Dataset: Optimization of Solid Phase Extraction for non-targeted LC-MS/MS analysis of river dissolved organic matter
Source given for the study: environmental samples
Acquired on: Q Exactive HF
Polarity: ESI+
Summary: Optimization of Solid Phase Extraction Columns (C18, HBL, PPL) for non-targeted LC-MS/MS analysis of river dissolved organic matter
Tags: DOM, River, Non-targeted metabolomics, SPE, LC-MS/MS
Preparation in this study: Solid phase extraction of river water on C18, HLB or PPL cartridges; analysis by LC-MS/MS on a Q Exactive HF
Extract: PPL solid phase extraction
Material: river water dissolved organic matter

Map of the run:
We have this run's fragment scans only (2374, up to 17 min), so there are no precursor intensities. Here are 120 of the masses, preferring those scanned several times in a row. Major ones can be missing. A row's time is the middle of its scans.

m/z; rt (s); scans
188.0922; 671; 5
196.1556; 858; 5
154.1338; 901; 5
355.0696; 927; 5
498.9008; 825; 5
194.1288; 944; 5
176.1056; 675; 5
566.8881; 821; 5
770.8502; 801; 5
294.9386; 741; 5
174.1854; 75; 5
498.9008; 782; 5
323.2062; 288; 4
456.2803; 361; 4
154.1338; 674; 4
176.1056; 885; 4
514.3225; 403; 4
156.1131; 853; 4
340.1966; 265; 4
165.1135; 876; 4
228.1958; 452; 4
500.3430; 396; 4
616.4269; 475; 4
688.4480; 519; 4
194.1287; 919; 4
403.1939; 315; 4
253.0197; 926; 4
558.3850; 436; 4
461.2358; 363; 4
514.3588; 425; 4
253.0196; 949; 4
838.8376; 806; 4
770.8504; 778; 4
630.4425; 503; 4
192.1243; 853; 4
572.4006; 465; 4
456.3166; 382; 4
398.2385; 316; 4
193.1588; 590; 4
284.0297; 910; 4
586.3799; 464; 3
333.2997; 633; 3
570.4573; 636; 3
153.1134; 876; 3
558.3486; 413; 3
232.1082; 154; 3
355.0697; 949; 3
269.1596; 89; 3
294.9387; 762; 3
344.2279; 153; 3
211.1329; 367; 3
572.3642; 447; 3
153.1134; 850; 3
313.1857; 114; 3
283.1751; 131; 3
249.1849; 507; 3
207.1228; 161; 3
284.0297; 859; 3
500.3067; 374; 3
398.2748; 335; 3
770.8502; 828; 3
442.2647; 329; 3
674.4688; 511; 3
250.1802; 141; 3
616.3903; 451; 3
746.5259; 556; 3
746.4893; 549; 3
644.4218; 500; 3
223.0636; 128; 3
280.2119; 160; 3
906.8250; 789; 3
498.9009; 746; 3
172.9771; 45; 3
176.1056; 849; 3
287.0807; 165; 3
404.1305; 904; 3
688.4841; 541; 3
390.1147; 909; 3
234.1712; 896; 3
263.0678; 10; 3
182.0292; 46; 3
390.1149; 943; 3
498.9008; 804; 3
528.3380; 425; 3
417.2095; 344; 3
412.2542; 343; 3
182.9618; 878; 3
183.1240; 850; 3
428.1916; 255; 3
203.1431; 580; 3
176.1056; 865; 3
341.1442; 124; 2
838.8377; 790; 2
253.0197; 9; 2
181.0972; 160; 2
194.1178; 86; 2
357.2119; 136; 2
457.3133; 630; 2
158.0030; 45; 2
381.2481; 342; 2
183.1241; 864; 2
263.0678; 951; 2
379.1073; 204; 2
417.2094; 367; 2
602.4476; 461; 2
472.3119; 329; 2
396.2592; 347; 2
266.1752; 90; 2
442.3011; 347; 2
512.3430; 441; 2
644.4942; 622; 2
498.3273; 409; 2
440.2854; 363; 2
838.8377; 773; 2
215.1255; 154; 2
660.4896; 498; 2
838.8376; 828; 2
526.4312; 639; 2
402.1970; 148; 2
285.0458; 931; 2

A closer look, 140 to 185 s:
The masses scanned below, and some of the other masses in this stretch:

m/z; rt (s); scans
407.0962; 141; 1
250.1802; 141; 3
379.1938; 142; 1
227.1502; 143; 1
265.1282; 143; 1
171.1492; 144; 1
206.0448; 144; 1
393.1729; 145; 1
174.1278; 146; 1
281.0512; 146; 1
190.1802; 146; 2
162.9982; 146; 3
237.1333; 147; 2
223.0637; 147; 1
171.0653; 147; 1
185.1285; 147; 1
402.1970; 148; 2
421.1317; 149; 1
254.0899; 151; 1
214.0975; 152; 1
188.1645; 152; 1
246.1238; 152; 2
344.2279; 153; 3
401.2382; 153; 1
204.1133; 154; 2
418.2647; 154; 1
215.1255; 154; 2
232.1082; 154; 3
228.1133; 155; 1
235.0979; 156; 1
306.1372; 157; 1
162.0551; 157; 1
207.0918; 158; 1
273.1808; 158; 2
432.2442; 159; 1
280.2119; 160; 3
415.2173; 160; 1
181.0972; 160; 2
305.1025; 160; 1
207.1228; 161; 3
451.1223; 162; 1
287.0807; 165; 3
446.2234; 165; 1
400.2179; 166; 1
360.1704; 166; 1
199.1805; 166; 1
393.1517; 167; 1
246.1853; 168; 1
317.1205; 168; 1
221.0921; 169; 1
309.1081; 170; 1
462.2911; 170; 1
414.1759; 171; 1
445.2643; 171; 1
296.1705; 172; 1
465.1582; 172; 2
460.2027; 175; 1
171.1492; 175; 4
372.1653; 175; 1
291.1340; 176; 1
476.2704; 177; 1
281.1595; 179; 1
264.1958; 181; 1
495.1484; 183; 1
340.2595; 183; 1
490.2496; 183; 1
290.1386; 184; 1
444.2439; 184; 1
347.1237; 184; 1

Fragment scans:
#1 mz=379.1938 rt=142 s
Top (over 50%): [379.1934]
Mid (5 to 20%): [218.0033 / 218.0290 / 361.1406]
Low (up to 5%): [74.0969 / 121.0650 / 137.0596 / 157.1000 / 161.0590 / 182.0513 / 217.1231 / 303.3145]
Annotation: Ion formula C15H32NaO9+; adduct and structure open. Another ion of the same compound would help confirm this.

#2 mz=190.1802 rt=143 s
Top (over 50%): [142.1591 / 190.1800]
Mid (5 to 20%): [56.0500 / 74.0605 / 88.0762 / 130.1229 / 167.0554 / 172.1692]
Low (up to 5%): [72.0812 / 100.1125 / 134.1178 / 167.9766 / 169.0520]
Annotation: Ion C10H24NO2+, likely [M+H]+ of C10H23NO2; structure open.
Structure candidates for C10H23NO2 [M+H]+, most likely first:
- 0.08 N-butyl-N-(2-hydroxyethyl)butan-1-amine oxide, CCCC[N+]([O-])(CCO)CCCC (in silico)
- 0.04 2-(dibutylamino)ethane-1,1-diol, CCCCN(CCCC)CC(O)O
- 0.88 something else
Peak assignments:
- 56.0500: C3H6N+
- 72.0812: C4H10N+
- 74.0605: C3H8NO+
- 88.0762: C4H10NO+
- 100.1125: C6H14N+ (loss of C4H10O2)
- 130.1229: C7H16NO+ (loss of C3H8O)
- 134.1178: C6H16NO2+ (loss of C4H8)
- 142.1591: C9H20N+ (loss of CH4O2)
- 172.1692: C10H22NO+ (loss of H2O)
- 190.1800: C10H24NO2+ precursor

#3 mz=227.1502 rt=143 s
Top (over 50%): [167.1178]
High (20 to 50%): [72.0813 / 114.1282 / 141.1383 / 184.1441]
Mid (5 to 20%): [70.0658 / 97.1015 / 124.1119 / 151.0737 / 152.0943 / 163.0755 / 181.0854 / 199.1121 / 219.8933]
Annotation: Ion C10H19N4O2+, likely [M+H]+ of C10H18N4O2; structure open.
Peak assignments:
- 70.0658: C4H8N+
- 72.0813: C4H10N+
- 97.1015: C7H13+
- 114.1282: C7H16N+
- 124.1119: C8H14N+
- 141.1383: C8H17N2+ (loss of C2H2N2O2)
- 152.0943: C8H12N2O+•
- 167.1178: C9H15N2O+ (loss of CH4N2O)
- 184.1441: C9H18N3O+ (loss of HNCO)

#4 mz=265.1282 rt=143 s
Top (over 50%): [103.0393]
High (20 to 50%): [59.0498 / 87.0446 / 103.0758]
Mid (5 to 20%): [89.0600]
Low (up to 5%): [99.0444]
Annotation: Ion formula C11H21O7+; adduct and structure open.
Structure candidates for C11H20O7 [M+H]+, most likely first:
- 0.06 1,3,6,9,12,15-hexaoxacycloheptadecan-4-one, O=C1COCCOCCOCCOCCOCO1
- 0.04 1,3,6,9,12,15-hexaoxacycloheptadecan-2-one, O=C1OCCOCCOCCOCCOCCO1
- 0.90 something else
Peak assignments:
- 59.0498: C3H7O+
- 87.0446: C4H7O2+
- 89.0600: C4H9O2+
- 99.0444: C5H7O2+
- 103.0393: C4H7O3+
- 103.0758: C5H11O2+

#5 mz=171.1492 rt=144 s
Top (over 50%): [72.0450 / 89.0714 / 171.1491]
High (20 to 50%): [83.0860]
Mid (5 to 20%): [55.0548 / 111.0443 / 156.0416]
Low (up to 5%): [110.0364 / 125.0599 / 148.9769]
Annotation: Ion C9H19N2O+, likely [M+H]+ of C9H18N2O; structure open.
Structure candidates for C9H18N2O [M+H]+, most likely first:
- 0.23 3-Cyclohexyl-1,1-dimethylurea, CN(C)C(=O)NC1CCCCC1
- 0.77 something else
Peak assignments:
- 55.0548: C4H7+
- 72.0450: C3H6NO+ (loss of C6H13N)
- 83.0860: C6H11+ (loss of C3H8N2O)
- 89.0714: C3H9N2O+ (loss of C6H10)
- 171.1491: C9H19N2O+ precursor

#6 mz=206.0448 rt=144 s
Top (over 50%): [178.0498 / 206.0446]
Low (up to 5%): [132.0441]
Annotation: Tentatively xanthurenic acid, O=C(O)c1cc(O)c2cccc(O)c2n1 (C10H7NO4, [M+H]+).
Structure candidates for C10H7NO4 [M+H]+, most likely first:
- 0.57 xanthurenic acid, O=C(O)c1cc(O)c2cccc(O)c2n1
- 0.05 6-hydroxykynurenic acid, O=C(O)c1cc(=O)c2cc(O)ccc2[nH]1
- 0.38 something else
Peak assignments:
- 132.0441: C8H6NO+ (loss of C2H2O3)
- 178.0498: C9H8NO3+ (loss of CO)
- 206.0446: C10H8NO4+ precursor

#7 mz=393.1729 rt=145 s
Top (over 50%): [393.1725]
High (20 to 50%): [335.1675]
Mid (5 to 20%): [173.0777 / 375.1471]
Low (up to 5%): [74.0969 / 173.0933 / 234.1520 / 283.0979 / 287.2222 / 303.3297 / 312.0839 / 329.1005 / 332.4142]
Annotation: Ion C15H30NaO10+, likely [M+Na]+ of C15H30O10; structure open. Another ion of the same compound would help confirm this.
Peak assignments:
- 173.0777: C6H14NaO4+
- 335.1675: C13H28NaO8+ (loss of C2H2O2)
- 393.1725: C15H30NaO10+ precursor

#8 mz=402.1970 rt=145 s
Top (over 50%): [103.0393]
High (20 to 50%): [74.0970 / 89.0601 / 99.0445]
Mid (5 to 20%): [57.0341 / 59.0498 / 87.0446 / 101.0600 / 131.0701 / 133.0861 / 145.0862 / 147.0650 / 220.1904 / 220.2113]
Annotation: Best ion formula, uncertain: C15H32NO11+.
Peak assignments:
- 57.0341: C3H5O+
- 59.0498: C3H7O+
- 87.0446: C4H7O2+
- 89.0601: C4H9O2+
- 99.0445: C5H7O2+
- 101.0600: C5H9O2+
- 103.0393: C4H7O3+
- 131.0701: C6H11O3+
- 133.0861: C6H13O3+
- 145.0862: C7H13O3+
- 147.0650: C6H11O4+
- 220.1904: C11H26NO3+

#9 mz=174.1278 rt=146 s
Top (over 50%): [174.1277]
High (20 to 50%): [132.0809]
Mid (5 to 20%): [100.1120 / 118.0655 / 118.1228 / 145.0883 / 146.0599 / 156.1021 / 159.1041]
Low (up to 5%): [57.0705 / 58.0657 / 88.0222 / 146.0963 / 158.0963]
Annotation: Tentatively 2,2,4-Trimethyl-1,2-dihydroquinoline, CC1=CC(C)(C)Nc2ccccc21 (C12H15N, [M+H]+).
Structure candidates for C12H15N [M+H]+, most likely first:
- 0.58 2,2,4-Trimethyl-1,2-dihydroquinoline, CC1=CC(C)(C)Nc2ccccc21
- 0.07 3-(2-methylpropyl)-1H-indole, CC(C)Cc1c[nH]c2ccccc12
- 0.04 3-butyl-1H-indole, CCCCc1c[nH]c2ccccc12
- 0.31 something else
Peak assignments:
- 57.0705: C4H9+
- 58.0657: C3H8N+
- 118.0655: C8H8N+ (loss of C4H8)
- 132.0809: C9H10N+ (loss of C3H6)
- 145.0883: C10H11N+•
- 146.0963: C10H12N+ (loss of C2H4)
- 158.0963: C11H12N+ (loss of CH4)
- 159.1041: C11H13N+•
- 174.1277: C12H16N+ precursor

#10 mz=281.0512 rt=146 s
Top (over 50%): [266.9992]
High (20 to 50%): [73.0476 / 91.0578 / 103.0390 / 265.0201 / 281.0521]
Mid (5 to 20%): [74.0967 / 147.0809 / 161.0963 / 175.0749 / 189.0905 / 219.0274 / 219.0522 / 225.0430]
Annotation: Reads as siloxane background ion. This scan alone may not settle the call.

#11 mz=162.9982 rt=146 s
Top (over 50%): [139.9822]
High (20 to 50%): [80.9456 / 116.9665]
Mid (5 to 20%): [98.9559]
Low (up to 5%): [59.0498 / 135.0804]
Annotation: Reads as inorganic or metal-containing ion.

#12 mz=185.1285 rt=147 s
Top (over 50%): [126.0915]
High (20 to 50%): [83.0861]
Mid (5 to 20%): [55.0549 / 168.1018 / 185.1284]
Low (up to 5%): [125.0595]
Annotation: Ion formula C9H17N2O2+; adduct and structure open.
Peak assignments:
- 55.0549: C4H7+
- 83.0861: C6H11+
- 125.0595: C7H9O2+ (loss of C2H8N2)
- 126.0915: C7H12NO+ (loss of C2H5NO)
- 168.1018: C9H14NO2+ (loss of NH3)
- 185.1284: C9H17N2O2+ precursor

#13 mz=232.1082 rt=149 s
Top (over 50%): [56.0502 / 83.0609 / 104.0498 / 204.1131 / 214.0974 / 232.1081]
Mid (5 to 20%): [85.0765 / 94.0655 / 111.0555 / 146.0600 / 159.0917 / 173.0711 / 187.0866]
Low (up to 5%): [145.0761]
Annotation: 4-Formylaminoantipyrine, C12H13N3O2, [M+H]+, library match (level 2). SMILES Cc1c(NC=O)c(=O)n(-c2ccccc2)n1C.
Peak assignments:
- 56.0502: C3H6N+
- 83.0609: C4H7N2+
- 85.0765: C4H9N2+
- 94.0655: C6H8N+
- 104.0498: C7H6N+
- 111.0555: C5H7N2O+
- 145.0761: C9H9N2+ (loss of C3H5NO2)
- 146.0600: C9H8NO+ (loss of C3H6N2O)
- 159.0917: C10H11N2+ (loss of C2H3NO2)
- 173.0711: C10H9N2O+ (loss of C2H5NO)
- 187.0866: C11H11N2O+ (loss of CH3NO)
- 204.1131: C11H14N3O+ (loss of CO)
- 214.0974: C12H12N3O+ (loss of H2O)
- 232.1081: C12H14N3O2+ precursor

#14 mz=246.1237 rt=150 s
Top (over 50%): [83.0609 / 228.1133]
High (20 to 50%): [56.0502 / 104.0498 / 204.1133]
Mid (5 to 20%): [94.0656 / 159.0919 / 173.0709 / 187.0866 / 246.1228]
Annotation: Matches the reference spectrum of 4-Acetamidoantipyrine. Formula C13H15N3O2, ion [M+H]+, structure CC(=O)Nc1c(C)n(C)n(-c2ccccc2)c1=O.
Peak assignments:
- 56.0502: C3H6N+
- 83.0609: C4H7N2+
- 94.0656: C6H8N+
- 104.0498: C7H6N+
- 159.0919: C10H11N2+ (loss of C3H5NO2)
- 173.0709: C10H9N2O+ (loss of C3H7NO)
- 187.0866: C11H11N2O+ (*c1c(C)n(C)n(-c2ccccc2)c1=O)
- 204.1133: C11H14N3O+ (loss of C2H2O)
- 228.1133: C13H14N3O+ (loss of H2O)
- 246.1228: C13H16N3O2+ precursor

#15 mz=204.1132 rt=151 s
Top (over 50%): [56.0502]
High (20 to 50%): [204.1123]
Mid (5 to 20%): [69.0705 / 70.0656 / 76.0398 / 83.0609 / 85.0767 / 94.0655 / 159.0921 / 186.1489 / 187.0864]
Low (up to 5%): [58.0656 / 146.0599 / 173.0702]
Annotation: Neutral formula C11H13N3O ([M+H]+); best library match 4-Aminoantipyrine, SMILES Cc1c(N)c(=O)n(-c2ccccc2)n1C.
Peak assignments:
- 56.0502: C3H6N+
- 58.0656: C3H8N+
- 83.0609: C4H7N2+
- 85.0767: C4H9N2+
- 94.0655: C6H8N+
- 146.0599: C9H8NO+ (loss of C2H6N2)
- 159.0921: C10H11N2+ (loss of CH3NO)
- 187.0864: C11H11N2O+ (loss of NH3)
- 204.1123: C11H14N3O+ precursor

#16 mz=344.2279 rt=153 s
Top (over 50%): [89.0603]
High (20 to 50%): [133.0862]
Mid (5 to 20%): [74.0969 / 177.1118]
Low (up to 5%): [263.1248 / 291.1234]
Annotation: heptaethylene glycol, OCCOCCOCCOCCOCCOCCOCCO; C14H30O8, [M+NH4]+. No standard was run.
Structure candidates for C14H30O8 [M+NH4]+, most likely first:
- 0.94 heptaethylene glycol, OCCOCCOCCOCCOCCOCCOCCO
- 0.06 something else
Peak assignments:
- 89.0603: C4H9O2+ (*CCOCCO)
- 133.0862: C6H13O3+ (*CCOCCOCCO)
- 177.1118: C8H17O4+ (*CCOCCOCCOCCO)

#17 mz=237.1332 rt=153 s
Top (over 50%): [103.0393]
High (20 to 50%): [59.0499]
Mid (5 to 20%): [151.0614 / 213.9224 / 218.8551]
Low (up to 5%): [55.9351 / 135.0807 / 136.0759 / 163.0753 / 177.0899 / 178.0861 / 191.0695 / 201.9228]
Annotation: Ion C10H21O6+, likely [M+H]+ of C10H20O6; structure open.
Peak assignments:
- 59.0499: C3H7O+
- 103.0393: C4H7O3+
- 135.0807: C9H11O+

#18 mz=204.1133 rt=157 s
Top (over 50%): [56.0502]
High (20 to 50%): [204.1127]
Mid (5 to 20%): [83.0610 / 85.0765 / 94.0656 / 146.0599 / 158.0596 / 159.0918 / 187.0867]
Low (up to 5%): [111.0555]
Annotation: Ion formula C11H14N3O+; adduct and structure open. Possibly formed in the source.
Peak assignments:
- 56.0502: C3H6N+
- 83.0610: C4H7N2+
- 85.0765: C4H9N2+
- 94.0656: C6H8N+
- 111.0555: C5H7N2O+ (loss of C6H7N)
- 146.0599: C9H8NO+ (loss of C2H6N2)
- 158.0596: C10H8NO+ (loss of CH6N2)
- 159.0918: C10H11N2+ (loss of CH3NO)
- 187.0867: C11H11N2O+ (loss of NH3)
- 204.1127: C11H14N3O+ precursor

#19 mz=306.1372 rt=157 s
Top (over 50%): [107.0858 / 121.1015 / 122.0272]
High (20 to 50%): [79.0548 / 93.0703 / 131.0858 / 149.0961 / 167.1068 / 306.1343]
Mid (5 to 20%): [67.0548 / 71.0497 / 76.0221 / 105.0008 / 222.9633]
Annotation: Ion C13H24NO5S+, likely [M+H]+ of C13H23NO5S; structure open.
Peak assignments:
- 67.0548: C5H7+
- 71.0497: C4H7O+
- 76.0221: C2H6NS+
- 79.0548: C6H7+
- 93.0703: C7H9+
- 105.0008: C3H5O2S+
- 107.0858: C8H11+
- 121.1015: C9H13+
- 122.0272: C3H8NO2S+
- 131.0858: C10H11+
- 149.0961: C10H13O+
- 167.1068: C10H15O2+
- 306.1343: C13H24NO5S+ precursor

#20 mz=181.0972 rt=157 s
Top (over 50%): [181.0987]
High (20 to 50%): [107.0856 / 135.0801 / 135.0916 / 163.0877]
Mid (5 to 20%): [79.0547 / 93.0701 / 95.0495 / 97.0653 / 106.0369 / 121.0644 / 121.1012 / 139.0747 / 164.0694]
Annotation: Ion formula C9H13N2O2+; adduct and structure open.
Peak assignments:
- 79.0547: C6H7+
- 93.0701: C7H9+ (loss of C2H4N2O2)
- 95.0495: C6H7O+ (loss of C3H6N2O)
- 97.0653: C6H9O+ (loss of C3H4N2O)
- 107.0856: C8H11+ (loss of CH2N2O2)
- 121.0644: C8H9O+ (loss of CH4N2O)
- 135.0916: C8H11N2+ (loss of CH2O2)
- 139.0747: C8H11O2+ (loss of CH2N2)
- 163.0877: C9H11N2O+ (loss of H2O)
- 181.0987: C9H13N2O2+ precursor

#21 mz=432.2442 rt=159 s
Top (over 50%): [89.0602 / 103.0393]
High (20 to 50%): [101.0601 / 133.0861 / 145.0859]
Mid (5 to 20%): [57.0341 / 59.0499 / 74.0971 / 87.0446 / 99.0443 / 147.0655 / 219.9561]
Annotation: Ion C17H38NO11+, likely [M+NH4]+ of C17H34O11; structure open.
Peak assignments:
- 57.0341: C3H5O+
- 59.0499: C3H7O+
- 87.0446: C4H7O2+
- 89.0602: C4H9O2+
- 99.0443: C5H7O2+
- 101.0601: C5H9O2+
- 103.0393: C4H7O3+
- 133.0861: C6H13O3+
- 145.0859: C7H13O3+
- 147.0655: C6H11O4+

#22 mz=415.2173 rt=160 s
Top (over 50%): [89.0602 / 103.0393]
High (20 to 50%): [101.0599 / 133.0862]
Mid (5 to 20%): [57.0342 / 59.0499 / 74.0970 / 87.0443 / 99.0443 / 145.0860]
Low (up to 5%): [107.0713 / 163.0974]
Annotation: Appears at about the same time as scan 21, and together they fit one molecule, C17H34O11, as [M+NH4]+ there and [M+H]+ here. That would make the ion C17H35O11+.
Peak assignments:
- 57.0342: C3H5O+
- 59.0499: C3H7O+
- 87.0443: C4H7O2+
- 89.0602: C4H9O2+
- 99.0443: C5H7O2+
- 101.0599: C5H9O2+
- 103.0393: C4H7O3+
- 107.0713: C4H11O3+
- 133.0862: C6H13O3+
- 145.0860: C7H13O3+
- 163.0974: C7H15O4+

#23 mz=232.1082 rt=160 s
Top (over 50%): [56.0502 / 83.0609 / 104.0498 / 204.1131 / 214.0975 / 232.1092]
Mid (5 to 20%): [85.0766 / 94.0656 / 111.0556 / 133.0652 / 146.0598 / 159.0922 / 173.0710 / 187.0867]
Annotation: 4-Formylaminoantipyrine, C12H13N3O2, [M+H]+, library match (level 2). SMILES Cc1c(NC=O)c(=O)n(-c2ccccc2)n1C.
Peak assignments:
- 56.0502: C3H6N+
- 83.0609: C4H7N2+
- 85.0766: C4H9N2+
- 94.0656: C6H8N+
- 104.0498: C7H6N+
- 111.0556: C5H7N2O+
- 146.0598: C9H8NO+ (loss of C3H6N2O)
- 159.0922: C10H11N2+ (loss of C2H3NO2)
- 173.0710: C10H9N2O+ (loss of C2H5NO)
- 187.0867: C11H11N2O+ (loss of CH3NO)
- 204.1131: C11H14N3O+ (loss of CO)
- 214.0975: C12H12N3O+ (loss of H2O)
- 232.1092: C12H14N3O2+ precursor

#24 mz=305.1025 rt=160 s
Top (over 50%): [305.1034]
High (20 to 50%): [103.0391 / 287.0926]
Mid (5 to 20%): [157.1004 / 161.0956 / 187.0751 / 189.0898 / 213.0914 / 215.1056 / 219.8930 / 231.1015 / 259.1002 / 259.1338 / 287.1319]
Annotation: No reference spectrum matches. No formula scored well. Mass differences fit H2O to 287.0926, C2H2O3 to 231.1015. Fragments with one fitting formula: 103.0391 C4H7O3+.

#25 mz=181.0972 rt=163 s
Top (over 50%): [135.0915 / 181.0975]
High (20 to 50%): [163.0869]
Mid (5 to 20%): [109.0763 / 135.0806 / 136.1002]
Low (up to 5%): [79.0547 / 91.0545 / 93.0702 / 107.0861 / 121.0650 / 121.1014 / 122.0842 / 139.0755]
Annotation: Ion formula C9H13N2O2+; adduct and structure open.
Peak assignments:
- 79.0547: C6H7+
- 91.0545: C7H7+ (loss of C2H6N2O2)
- 93.0702: C7H9+ (loss of C2H4N2O2)
- 107.0861: C8H11+ (loss of CH2N2O2)
- 109.0763: C6H9N2+ (loss of C3H4O2)
- 121.0650: C8H9O+ (loss of CH4N2O)
- 135.0915: C8H11N2+ (loss of CH2O2)
- 136.1002: C8H12N2+•
- 139.0755: C8H11O2+ (loss of CH2N2)
- 163.0869: C9H11N2O+ (loss of H2O)
- 181.0975: C9H13N2O2+ precursor

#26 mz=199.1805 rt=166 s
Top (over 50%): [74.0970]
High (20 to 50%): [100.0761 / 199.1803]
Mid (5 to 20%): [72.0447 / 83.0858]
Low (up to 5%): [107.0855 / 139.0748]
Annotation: Ion C11H23N2O+, likely [M+H]+ of C11H22N2O; structure open.
Structure candidates for C11H22N2O [M+H]+, most likely first:
- 0.20 3-cyclohexyl-1,1-diethylurea, CCN(CC)C(=O)NC1CCCCC1
- 0.80 something else
Peak assignments:
- 72.0447: C3H6NO+
- 74.0970: C4H12N+
- 83.0858: C6H11+
- 100.0761: C5H10NO+ (loss of C6H13N)
- 107.0855: C8H11+
- 199.1803: C11H23N2O+ precursor

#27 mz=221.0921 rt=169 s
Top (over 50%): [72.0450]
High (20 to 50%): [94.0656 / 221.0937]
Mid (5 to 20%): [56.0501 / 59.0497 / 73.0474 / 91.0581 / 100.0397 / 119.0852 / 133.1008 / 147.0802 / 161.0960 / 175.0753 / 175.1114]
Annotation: Ion C11H13N2O3+, likely [M+H]+ of C11H12N2O3; structure open.
Peak assignments:
- 56.0501: C3H6N+
- 59.0497: C3H7O+
- 72.0450: C3H6NO+
- 94.0656: C6H8N+
- 100.0397: C4H6NO2+
- 119.0852: C9H11+
- 133.1008: C10H13+ (loss of CN2O3)
- 147.0802: C10H11O+ (loss of CH2N2O2)
- 221.0937: C11H13N2O3+ precursor

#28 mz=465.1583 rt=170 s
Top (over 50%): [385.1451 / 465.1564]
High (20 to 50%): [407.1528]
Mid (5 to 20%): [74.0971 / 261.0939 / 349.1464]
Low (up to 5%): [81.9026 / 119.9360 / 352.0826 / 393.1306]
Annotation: Best ion formula, uncertain: C17H30NaO13+. Another ion of the same compound would help confirm this.
Peak assignments:
- 261.0939: C9H18NaO7+
- 349.1464: C13H26NaO9+
- 407.1528: C15H28NaO11+ (loss of C2H2O2)
- 465.1564: C17H30NaO13+ precursor

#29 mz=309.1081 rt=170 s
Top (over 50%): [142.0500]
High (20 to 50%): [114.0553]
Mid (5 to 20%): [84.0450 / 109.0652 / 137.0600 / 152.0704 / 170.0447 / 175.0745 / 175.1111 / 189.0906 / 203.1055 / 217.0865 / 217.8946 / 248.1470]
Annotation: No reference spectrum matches. Tentative formulas, best first: C14H17N2O6+, score 0.62. The first would be C14H16N2O6 as [M+H]+. Assuming C14H17N2O6+: fragments: 217.0865 C13H13O3+, 189.0906 C12H13O2+, 175.1111 C12H15O+, 170.0447 C7H8NO4+, 152.0704 C8H10NO2+, 142.0500 C6H8NO3+, 137.0600 C8H9O2+, 114.0553 C5H8NO2+, 109.0652 C7H9O+, 84.0450 C4H6NO+.

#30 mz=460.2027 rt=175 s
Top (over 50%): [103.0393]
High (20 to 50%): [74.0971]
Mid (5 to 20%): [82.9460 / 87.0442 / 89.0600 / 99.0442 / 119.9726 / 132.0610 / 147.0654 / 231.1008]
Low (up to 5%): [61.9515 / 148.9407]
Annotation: Best ion formula, uncertain: C17H34NO13+.
Peak assignments:
- 87.0442: C4H7O2+
- 89.0600: C4H9O2+
- 99.0442: C5H7O2+
- 103.0393: C4H7O3+
- 147.0654: C6H11O4+

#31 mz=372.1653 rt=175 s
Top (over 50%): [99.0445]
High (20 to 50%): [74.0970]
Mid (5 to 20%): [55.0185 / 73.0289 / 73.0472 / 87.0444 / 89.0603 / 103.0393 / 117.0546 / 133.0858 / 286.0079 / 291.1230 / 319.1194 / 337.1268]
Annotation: Best ion formula, uncertain: C17H26NO8+.
Peak assignments:
- 55.0185: C3H3O+
- 73.0289: C3H5O2+
- 74.0970: C4H12N+
- 87.0444: C4H7O2+
- 89.0603: C4H9O2+
- 99.0445: C5H7O2+
- 103.0393: C4H7O3+
- 117.0546: C5H9O3+
- 133.0858: C6H13O3+
- 291.1230: C16H19O5+

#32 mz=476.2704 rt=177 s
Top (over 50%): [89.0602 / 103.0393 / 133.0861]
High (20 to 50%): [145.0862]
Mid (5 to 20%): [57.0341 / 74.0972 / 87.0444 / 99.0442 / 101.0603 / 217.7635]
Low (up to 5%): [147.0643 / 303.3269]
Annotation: Ion C19H42NO12+, likely [M+NH4]+ of C19H38O12; structure open.
Peak assignments:
- 57.0341: C3H5O+
- 87.0444: C4H7O2+
- 89.0602: C4H9O2+
- 99.0442: C5H7O2+
- 101.0603: C5H9O2+
- 103.0393: C4H7O3+
- 133.0861: C6H13O3+
- 145.0862: C7H13O3+

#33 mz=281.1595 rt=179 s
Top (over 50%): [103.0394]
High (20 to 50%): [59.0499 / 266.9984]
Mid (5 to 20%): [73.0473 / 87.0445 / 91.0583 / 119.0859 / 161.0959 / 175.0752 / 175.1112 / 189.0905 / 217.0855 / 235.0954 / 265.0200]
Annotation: Ion C12H25O7+, likely [M+H]+ of C12H24O7; structure open.
Peak assignments:
- 59.0499: C3H7O+
- 87.0445: C4H7O2+
- 103.0394: C4H7O3+
- 119.0859: C9H11+
- 161.0959: C11H13O+

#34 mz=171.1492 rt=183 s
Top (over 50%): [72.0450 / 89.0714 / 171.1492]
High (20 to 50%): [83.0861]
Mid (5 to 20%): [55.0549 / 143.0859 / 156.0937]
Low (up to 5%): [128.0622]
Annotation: Ion C9H19N2O+, likely [M+H]+ of C9H18N2O; structure open.
Structure candidates for C9H18N2O [M+H]+, most likely first:
- 0.37 3-Cyclohexyl-1,1-dimethylurea, CN(C)C(=O)NC1CCCCC1
- 0.63 something else
Peak assignments:
- 55.0549: C4H7+
- 72.0450: C3H6NO+ (loss of C6H13N)
- 83.0861: C6H11+ (loss of C3H8N2O)
- 89.0714: C3H9N2O+ (loss of C6H10)
- 171.1492: C9H19N2O+ precursor

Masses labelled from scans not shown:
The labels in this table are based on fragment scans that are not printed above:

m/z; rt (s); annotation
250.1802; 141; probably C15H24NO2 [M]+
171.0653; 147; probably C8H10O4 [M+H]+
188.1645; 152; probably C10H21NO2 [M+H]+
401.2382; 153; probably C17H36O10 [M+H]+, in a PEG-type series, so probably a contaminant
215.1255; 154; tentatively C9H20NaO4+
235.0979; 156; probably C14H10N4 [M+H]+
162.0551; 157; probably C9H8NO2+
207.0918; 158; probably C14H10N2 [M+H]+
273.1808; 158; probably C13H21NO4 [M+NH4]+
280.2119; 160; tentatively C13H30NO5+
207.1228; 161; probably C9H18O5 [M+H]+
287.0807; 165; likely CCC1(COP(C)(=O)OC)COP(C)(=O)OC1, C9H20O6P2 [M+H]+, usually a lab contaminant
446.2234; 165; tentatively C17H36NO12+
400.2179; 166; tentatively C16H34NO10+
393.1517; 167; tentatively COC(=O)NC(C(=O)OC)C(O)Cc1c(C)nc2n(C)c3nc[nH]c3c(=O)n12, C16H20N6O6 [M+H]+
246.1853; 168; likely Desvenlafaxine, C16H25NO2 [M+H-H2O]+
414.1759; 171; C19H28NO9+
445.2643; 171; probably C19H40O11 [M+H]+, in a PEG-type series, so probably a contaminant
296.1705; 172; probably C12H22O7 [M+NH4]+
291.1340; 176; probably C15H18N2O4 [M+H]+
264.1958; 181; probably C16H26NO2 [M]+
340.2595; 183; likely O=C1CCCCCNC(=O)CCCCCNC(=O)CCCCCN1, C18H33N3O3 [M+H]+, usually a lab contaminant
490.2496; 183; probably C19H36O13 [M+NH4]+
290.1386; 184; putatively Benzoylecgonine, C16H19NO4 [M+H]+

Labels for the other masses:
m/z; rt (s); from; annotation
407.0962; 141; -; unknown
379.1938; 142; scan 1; probably C15H32NaO9+
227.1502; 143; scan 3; probably C10H18N4O2 [M+H]+
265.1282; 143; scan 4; C11H21O7+
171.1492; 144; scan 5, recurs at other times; probably C9H18N2O [M+H]+ (perhaps background, or a peak's tail)
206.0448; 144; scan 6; tentatively xanthurenic acid, C10H7NO4 [M+H]+
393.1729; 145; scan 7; probably C15H30O10 [M+Na]+
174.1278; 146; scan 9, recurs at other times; tentatively 2,2,4-Trimethyl-1,2-dihydroquinoline, C12H15N [M+H]+, usually a lab contaminant (perhaps background, or a peak's tail)
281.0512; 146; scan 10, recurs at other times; probably a siloxane background ion (perhaps background, or a peak's tail)
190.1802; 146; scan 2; probably C10H23NO2 [M+H]+
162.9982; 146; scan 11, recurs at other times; probably an inorganic or metal-containing ion (perhaps background, or a peak's tail)
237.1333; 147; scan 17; probably C10H20O6 [M+H]+
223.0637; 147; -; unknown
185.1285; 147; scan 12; C9H17N2O2+
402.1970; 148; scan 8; tentatively C15H32NO11+
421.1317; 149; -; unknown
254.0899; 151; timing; probably [M+Na]+ of the molecule that gives 232.1082 (putatively 4-Formylaminoantipyrine)
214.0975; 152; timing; probably [M+H-H2O]+ of the molecule that gives 232.1082 (putatively 4-Formylaminoantipyrine)
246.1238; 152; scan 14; putatively 4-Acetamidoantipyrine, C13H15N3O2 [M+H]+
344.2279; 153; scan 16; heptaethylene glycol, C14H30O8 [M+NH4]+, usually a lab contaminant
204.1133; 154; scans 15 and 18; putatively 4-Aminoantipyrine, C11H13N3O [M+H]+
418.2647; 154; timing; probably [M+NH4]+ of the molecule that gives 401.2382 (C17H36O10), in a PEG-type series, so probably a contaminant
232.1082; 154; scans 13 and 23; putatively 4-Formylaminoantipyrine, C12H13N3O2 [M+H]+
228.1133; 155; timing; probably [M+H-H2O]+ of the molecule that gives 246.1238 (putatively 4-Acetamidoantipyrine)
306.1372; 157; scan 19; probably C13H23NO5S [M+H]+
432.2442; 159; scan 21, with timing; probably [M+NH4]+ of the molecule that gives 415.2173 (C17H34O11)
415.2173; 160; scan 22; probably C17H34O11 [M+H]+
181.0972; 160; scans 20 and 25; C9H13N2O2+
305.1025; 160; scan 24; unknown
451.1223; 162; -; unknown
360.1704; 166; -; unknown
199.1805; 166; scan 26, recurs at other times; probably C11H22N2O [M+H]+ (perhaps background, or a peak's tail)
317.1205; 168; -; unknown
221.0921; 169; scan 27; probably C11H12N2O3 [M+H]+
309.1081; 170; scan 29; unknown
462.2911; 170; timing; probably [M+NH4]+ of the molecule that gives 445.2643 (C19H40O11), in a PEG-type series, so probably a contaminant
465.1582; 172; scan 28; tentatively C17H30NaO13+
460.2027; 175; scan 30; tentatively C17H34NO13+
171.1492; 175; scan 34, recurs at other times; probably C9H18N2O [M+H]+ (perhaps background, or a peak's tail)
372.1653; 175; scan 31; tentatively C17H26NO8+
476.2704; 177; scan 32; probably C19H38O12 [M+NH4]+
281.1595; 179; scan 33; probably C12H24O7 [M+H]+
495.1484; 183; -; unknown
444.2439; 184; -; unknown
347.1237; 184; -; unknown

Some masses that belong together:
- At 152 s, 2 masses probably come from one molecule, putatively 4-Acetamidoantipyrine (C13H15N3O2): 246.1238 [M+H]+ and 228.1133 [M+H-H2O]+.
- At 153 s, 2 masses probably come from one molecule, C17H36O10, in a PEG-type series, so probably a contaminant: 401.2382 [M+H]+ and 418.2647 [M+NH4]+.
- At 154 s, 3 masses probably come from one molecule, putatively 4-Formylaminoantipyrine (C12H13N3O2): 232.1082 [M+H]+, 254.0899 [M+Na]+ and 214.0975 [M+H-H2O]+.
- At 160 s, 2 masses probably come from one molecule, C17H34O11: 415.2173 [M+H]+ and 432.2442 [M+NH4]+.
- At 171 s, 2 masses probably come from one molecule, C19H40O11, in a PEG-type series, so probably a contaminant: 445.2643 [M+H]+ and 462.2911 [M+NH4]+.